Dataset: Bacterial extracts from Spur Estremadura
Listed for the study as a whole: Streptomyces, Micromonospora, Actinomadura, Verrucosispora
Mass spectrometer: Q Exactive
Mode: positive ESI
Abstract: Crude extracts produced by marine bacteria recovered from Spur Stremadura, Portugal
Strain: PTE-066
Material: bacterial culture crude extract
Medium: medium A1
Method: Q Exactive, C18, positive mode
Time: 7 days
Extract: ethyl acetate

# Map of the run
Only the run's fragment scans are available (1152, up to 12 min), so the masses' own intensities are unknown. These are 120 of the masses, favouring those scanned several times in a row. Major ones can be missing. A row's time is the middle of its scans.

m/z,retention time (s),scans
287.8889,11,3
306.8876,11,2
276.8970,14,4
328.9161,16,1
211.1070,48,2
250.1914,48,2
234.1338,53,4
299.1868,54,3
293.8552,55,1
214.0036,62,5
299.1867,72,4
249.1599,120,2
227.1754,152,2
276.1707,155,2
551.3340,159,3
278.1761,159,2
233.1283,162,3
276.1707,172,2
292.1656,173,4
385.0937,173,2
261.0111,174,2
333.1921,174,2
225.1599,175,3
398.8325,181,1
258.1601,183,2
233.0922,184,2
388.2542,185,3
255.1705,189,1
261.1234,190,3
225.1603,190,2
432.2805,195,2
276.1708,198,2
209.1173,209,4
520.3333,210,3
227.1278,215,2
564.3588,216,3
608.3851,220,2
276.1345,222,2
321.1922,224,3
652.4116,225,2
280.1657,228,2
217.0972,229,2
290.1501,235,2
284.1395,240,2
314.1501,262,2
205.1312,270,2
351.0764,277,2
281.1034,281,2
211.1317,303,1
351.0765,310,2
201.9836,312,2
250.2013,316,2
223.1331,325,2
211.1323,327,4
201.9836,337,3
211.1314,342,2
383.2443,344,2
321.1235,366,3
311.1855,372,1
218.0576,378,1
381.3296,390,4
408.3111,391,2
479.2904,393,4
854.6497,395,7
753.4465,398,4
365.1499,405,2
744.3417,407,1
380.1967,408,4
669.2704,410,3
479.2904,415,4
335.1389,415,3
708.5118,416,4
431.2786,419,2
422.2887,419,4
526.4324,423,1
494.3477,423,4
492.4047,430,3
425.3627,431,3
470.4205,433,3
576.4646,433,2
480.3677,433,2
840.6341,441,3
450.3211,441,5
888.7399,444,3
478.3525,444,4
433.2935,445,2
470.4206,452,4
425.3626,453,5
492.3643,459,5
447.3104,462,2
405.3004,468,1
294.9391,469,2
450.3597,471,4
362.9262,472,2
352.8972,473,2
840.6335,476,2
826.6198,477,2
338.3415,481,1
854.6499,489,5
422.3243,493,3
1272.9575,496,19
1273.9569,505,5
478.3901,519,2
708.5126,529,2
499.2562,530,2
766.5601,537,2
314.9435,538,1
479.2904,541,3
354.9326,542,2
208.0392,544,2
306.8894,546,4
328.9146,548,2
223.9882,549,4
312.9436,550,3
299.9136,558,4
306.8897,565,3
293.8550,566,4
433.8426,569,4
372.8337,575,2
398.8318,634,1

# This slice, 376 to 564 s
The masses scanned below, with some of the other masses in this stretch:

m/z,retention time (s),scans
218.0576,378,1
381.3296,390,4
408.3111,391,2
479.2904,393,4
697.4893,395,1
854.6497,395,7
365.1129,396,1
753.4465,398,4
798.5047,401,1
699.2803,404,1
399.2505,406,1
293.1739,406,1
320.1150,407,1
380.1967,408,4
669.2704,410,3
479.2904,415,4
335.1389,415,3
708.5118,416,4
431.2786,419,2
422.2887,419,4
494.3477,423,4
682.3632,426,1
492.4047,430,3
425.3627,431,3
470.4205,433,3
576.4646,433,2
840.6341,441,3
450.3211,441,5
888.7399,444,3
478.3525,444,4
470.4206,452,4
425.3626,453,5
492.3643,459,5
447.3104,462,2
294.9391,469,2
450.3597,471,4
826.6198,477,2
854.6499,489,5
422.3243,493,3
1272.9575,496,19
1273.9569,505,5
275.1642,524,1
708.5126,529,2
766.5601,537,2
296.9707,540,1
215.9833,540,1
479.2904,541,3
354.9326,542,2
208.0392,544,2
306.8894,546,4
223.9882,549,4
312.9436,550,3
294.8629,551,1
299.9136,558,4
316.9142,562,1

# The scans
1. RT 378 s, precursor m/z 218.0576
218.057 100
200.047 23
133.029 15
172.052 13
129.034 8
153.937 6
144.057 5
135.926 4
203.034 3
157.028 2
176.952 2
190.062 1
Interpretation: Losses from the precursor: H2O to 200.047, CH2O2 to 172.052, C2H2O3 to 144.057. Formula candidates: C8H13NO4P+, score 0.86. Top candidate: [M+H]+ of C8H12NO4P. Assuming C8H13NO4P+: fragments: 200.047 C8H11NO3P+, 190.062 C7H13NO3P+. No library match.

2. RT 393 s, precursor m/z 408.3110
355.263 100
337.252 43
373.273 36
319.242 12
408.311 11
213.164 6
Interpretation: Likely formula C24H38O4 ([M+NH4]+, ion C24H42NO4+). (p = 0.94).
Annotated peaks: 213.164 = C16H21+; 319.242 = C24H31+; 337.252 = C24H33O+; 355.263 = C24H35O2+ (2 H2O + NH3 lost); 373.273 = C24H37O3+ (H2O + NH3 lost); 408.311 = precursor
Ranked candidates for C24H38O4 [M+NH4]+: 12alpha-hydroxy-3-oxo-5beta-cholan-24-oate, CC(CCC(=O)O)C1CCC2C3CCC4CC(=O)CCC4(C)C3CC(O)C12C (0.28); 7alpha-hydroxy-3-oxo-5beta-cholan-24-oate, CC(CCC(=O)O)C1CCC2C3C(O)CC4CC(=O)CCC4(C)C3CCC12C (0.21); CC(CCC(=O)O)C1CCC2C3CC(=O)C4CC(O)CCC4(C)C3CCC12C (0.03); not listed (0.48)

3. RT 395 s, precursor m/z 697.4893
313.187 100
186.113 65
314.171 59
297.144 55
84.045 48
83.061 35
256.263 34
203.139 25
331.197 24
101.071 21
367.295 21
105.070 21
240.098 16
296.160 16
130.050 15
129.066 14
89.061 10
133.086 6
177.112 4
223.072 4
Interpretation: Small ions: 133.086 C6H13O3+, 130.050 C5H8NO3+, 129.066 C5H9N2O2+, 105.070 C8H9+, 101.071 C4H9N2O+, 89.061 C4H9O2+, 84.045 C4H6NO+, 83.061 C4H7N2+. No formula scored well. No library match.

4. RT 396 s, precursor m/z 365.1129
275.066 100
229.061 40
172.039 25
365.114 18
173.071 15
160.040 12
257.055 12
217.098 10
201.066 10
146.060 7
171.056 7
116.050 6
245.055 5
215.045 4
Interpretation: Formula candidates: C20H17N2O5+, score 0.66; C12H21N4O7S+, score 0.08. Top candidate: [M+H]+ of C20H16N2O5. Assuming C20H17N2O5+: peaks explained: 275.066 C13H11N2O5+, 257.055 C13H9N2O4+, 245.055 C12H9N2O4+, 229.061 C12H9N2O3+, 217.098 C12H13N2O2+, 215.045 C11H7N2O3+, 201.066 C11H9N2O2+, 173.071 C10H9N2O+, 172.039 C10H6NO2+, 171.056 C10H7N2O+, 160.040 C9H6NO2+, 146.060 C9H8NO+, 116.050 C8H6N+. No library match.

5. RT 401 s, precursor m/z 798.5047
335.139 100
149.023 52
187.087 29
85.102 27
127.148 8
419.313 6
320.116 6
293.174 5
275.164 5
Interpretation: Small ions: 127.148 C9H19+, 85.102 C6H13+. No formula scored well. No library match.

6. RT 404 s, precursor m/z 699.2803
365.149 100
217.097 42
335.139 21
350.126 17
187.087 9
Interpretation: Formula candidates: C28H47N2O18+, score 0.09. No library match.

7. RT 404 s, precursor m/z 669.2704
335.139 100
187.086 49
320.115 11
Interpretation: Possibly a dimer of the ion at 335.139. Formula candidates: C27H45N2O17+, score 0.18. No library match.

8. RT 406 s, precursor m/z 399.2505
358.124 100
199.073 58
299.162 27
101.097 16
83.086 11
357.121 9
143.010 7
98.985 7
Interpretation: Ion formula C18H40O7P+; adduct and structure open. (p = 0.97).
Annotated peaks: 83.086 = C6H11+; 98.985 = H4O4P+; 101.097 = C6H13O+; 143.010 = C2H8O5P+; 199.073 = C6H16O5P+; 299.162 = C12H28O6P+

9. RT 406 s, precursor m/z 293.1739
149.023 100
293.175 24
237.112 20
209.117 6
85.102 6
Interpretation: Likely formula C17H24O4 ([M+H]+, ion C17H25O4+). (p = 0.87).
Annotated peaks: 85.102 = C6H13+; 149.023 = C8H5O3+; 209.117 = C12H17O3+ (C5H8O lost); 237.112 = C13H17O4+ (C4H8 lost); 293.175 = precursor

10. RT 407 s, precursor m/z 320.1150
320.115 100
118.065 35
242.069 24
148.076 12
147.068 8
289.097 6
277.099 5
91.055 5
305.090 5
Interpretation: Losses from the precursor: C6H6 to 242.069. Small ions: 118.065 C8H8N+, 91.055 C7H7+. Formula candidates: C16H19ClN3O2+, score 0.16; C13H22NO6S+, score 0.08. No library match.

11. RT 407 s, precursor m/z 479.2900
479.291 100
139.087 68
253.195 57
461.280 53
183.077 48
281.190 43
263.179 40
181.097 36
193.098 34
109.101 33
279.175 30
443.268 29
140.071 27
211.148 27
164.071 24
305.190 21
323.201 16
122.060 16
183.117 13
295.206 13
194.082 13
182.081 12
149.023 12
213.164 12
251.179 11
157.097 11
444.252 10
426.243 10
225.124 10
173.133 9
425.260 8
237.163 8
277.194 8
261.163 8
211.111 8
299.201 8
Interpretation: [M+H]+ of C29H38N2O4, probably Ikarugamycin, CCC1C(C)CC2C1C=CC1C3CC=CC(=O)NCCCc4[nH]c(O)c(c4O)C(=O)C=CC3CC12. (p = 0.83).
Annotated peaks: 109.101 = C8H13+; 122.060 = C7H8NO+; 139.087 = C7H11N2O+; 140.071 = C7H10NO2+; 149.023 = C8H5O3+; 157.097 = C7H13N2O2+; 164.071 = C9H10NO2+; 173.133 = C13H17+; 181.097 = C9H13N2O2+; 182.081 = C9H12NO3+; 183.077 = C8H11N2O3+; 183.117 = C14H15+; 193.098 = C10H13N2O2+; 194.082 = C10H12NO3+; 211.111 = C15H15O+; 211.148 = C16H19+; 213.164 = C16H21+; 225.124 = C11H17N2O3+; 237.163 = C18H21+; 251.179 = C19H23+; 253.195 = C19H25+; 261.163 = C20H21+; 263.179 = C20H23+; 277.194 = C21H25+; 279.175 = C20H23O+; 281.190 = C20H25O+; 295.206 = C21H27O+; 299.201 = C20H27O2+; 305.190 = C22H25O+; 323.201 = C22H27O2+; 425.260 = C29H33N2O+ (3 H2O lost); 426.243 = C29H32NO2+ (2 H2O + NH3 lost); 443.268 = C29H35N2O2+ (2 H2O lost); 444.252 = C29H34NO3+ (H2O + NH3 lost); 461.280 = C29H37N2O3+ (H2O lost); 479.291 = precursor
Ranked candidates for C29H38N2O4 [M+H]+: Ikarugamycin, CCC1C(C)CC2C1C=CC1C3CC=CC(=O)NCCCc4[nH]c(O)c(c4O)C(=O)C=CC3CC12 (0.83); pactamide C, CCC1CC2CC3C=CC=CC(=O)NCCCC4NC(=O)C(=C4O)C(=O)C=CC=CCC3C2C1C (0.05); not listed (0.12)

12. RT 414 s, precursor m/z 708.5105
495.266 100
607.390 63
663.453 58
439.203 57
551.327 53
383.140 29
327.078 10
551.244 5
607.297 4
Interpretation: Losses from the precursor: C2H7N to 663.453. Formula candidates: C46H66N3O3+, score 0.20. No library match.

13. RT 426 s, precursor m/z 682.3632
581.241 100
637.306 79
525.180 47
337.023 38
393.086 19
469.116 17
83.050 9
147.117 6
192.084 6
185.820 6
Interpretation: Losses from the precursor: C2H7N to 637.306. Small ions: 147.117 C11H15+, 83.050 C5H7O+. Formula candidates: C35H56NO10S+, score 0.32. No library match.

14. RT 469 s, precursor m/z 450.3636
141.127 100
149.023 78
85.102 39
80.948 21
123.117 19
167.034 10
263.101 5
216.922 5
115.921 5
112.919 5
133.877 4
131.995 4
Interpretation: Small ions: 141.127 C9H17O+, 123.117 C9H15+, 85.102 C6H13+. No formula scored well. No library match.

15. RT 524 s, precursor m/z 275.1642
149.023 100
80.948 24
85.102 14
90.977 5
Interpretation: Likely formula C17H22O3 ([M+H]+, ion C17H23O3+). (p = 0.70).
Annotated peaks: 85.102 = C6H13+; 149.023 = C8H5O3+

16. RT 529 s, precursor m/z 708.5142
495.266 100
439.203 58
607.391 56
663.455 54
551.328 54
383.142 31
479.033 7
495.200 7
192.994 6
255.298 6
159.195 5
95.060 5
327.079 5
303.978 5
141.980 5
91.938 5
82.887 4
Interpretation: Losses from the precursor: C2H7N to 663.455. Small ions: 95.060 C5H7N2+. No formula scored well. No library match.

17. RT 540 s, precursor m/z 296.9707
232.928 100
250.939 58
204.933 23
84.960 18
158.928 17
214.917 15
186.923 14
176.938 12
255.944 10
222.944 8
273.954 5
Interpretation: Likely inorganic or metal-containing ion. (p = 0.80)

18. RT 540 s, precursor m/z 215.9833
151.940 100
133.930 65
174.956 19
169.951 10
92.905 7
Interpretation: Likely inorganic or metal-containing ion. (p = 0.80)

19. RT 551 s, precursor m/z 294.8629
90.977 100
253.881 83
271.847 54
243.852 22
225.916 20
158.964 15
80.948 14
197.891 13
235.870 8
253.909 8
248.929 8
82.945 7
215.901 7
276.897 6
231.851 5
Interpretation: Likely inorganic or metal-containing ion. (p = 0.80)

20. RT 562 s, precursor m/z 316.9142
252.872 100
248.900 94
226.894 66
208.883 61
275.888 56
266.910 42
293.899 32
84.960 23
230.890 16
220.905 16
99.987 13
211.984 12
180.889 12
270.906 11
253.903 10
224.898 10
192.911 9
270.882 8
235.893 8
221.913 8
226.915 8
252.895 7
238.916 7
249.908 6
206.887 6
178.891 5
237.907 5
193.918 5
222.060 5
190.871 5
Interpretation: Likely inorganic or metal-containing ion. (p = 0.80)

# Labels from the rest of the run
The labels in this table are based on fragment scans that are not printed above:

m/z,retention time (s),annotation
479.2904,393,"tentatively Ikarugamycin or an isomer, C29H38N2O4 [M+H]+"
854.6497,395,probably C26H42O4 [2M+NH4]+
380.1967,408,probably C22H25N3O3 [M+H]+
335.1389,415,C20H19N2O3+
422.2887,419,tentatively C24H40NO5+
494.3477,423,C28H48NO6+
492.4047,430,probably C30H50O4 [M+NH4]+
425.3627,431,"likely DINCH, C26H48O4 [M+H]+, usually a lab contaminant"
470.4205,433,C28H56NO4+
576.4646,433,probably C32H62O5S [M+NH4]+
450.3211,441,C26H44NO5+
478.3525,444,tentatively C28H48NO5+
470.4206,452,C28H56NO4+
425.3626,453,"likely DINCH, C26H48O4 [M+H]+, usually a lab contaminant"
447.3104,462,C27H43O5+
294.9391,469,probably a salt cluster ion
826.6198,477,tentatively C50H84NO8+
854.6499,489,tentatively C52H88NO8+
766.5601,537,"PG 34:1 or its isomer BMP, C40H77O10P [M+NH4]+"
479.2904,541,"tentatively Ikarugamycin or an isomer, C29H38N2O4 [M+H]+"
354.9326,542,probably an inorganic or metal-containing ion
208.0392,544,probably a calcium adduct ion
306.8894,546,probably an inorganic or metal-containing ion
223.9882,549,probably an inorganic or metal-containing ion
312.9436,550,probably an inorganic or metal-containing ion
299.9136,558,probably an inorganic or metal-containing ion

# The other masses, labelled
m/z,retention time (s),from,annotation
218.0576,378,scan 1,not assigned
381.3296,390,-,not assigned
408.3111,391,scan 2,probably C24H38O4 [M+NH4]+
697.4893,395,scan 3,not assigned
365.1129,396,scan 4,not assigned
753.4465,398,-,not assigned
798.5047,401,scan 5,not assigned
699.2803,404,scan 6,not assigned
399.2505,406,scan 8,C18H40O7P+
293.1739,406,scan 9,probably C17H24O4 [M+H]+
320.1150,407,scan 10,not assigned
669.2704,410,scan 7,not assigned
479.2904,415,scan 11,"likely Ikarugamycin, C29H38N2O4 [M+H]+"
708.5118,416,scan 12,not assigned
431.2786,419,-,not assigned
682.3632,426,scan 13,not assigned
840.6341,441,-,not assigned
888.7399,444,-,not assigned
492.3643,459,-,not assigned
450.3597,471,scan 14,not assigned
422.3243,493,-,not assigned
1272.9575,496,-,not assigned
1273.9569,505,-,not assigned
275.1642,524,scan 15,probably C17H22O3 [M+H]+
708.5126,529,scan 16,not assigned
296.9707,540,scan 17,probably an inorganic or metal-containing ion
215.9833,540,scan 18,probably an inorganic or metal-containing ion
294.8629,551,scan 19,probably an inorganic or metal-containing ion
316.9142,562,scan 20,probably an inorganic or metal-containing ion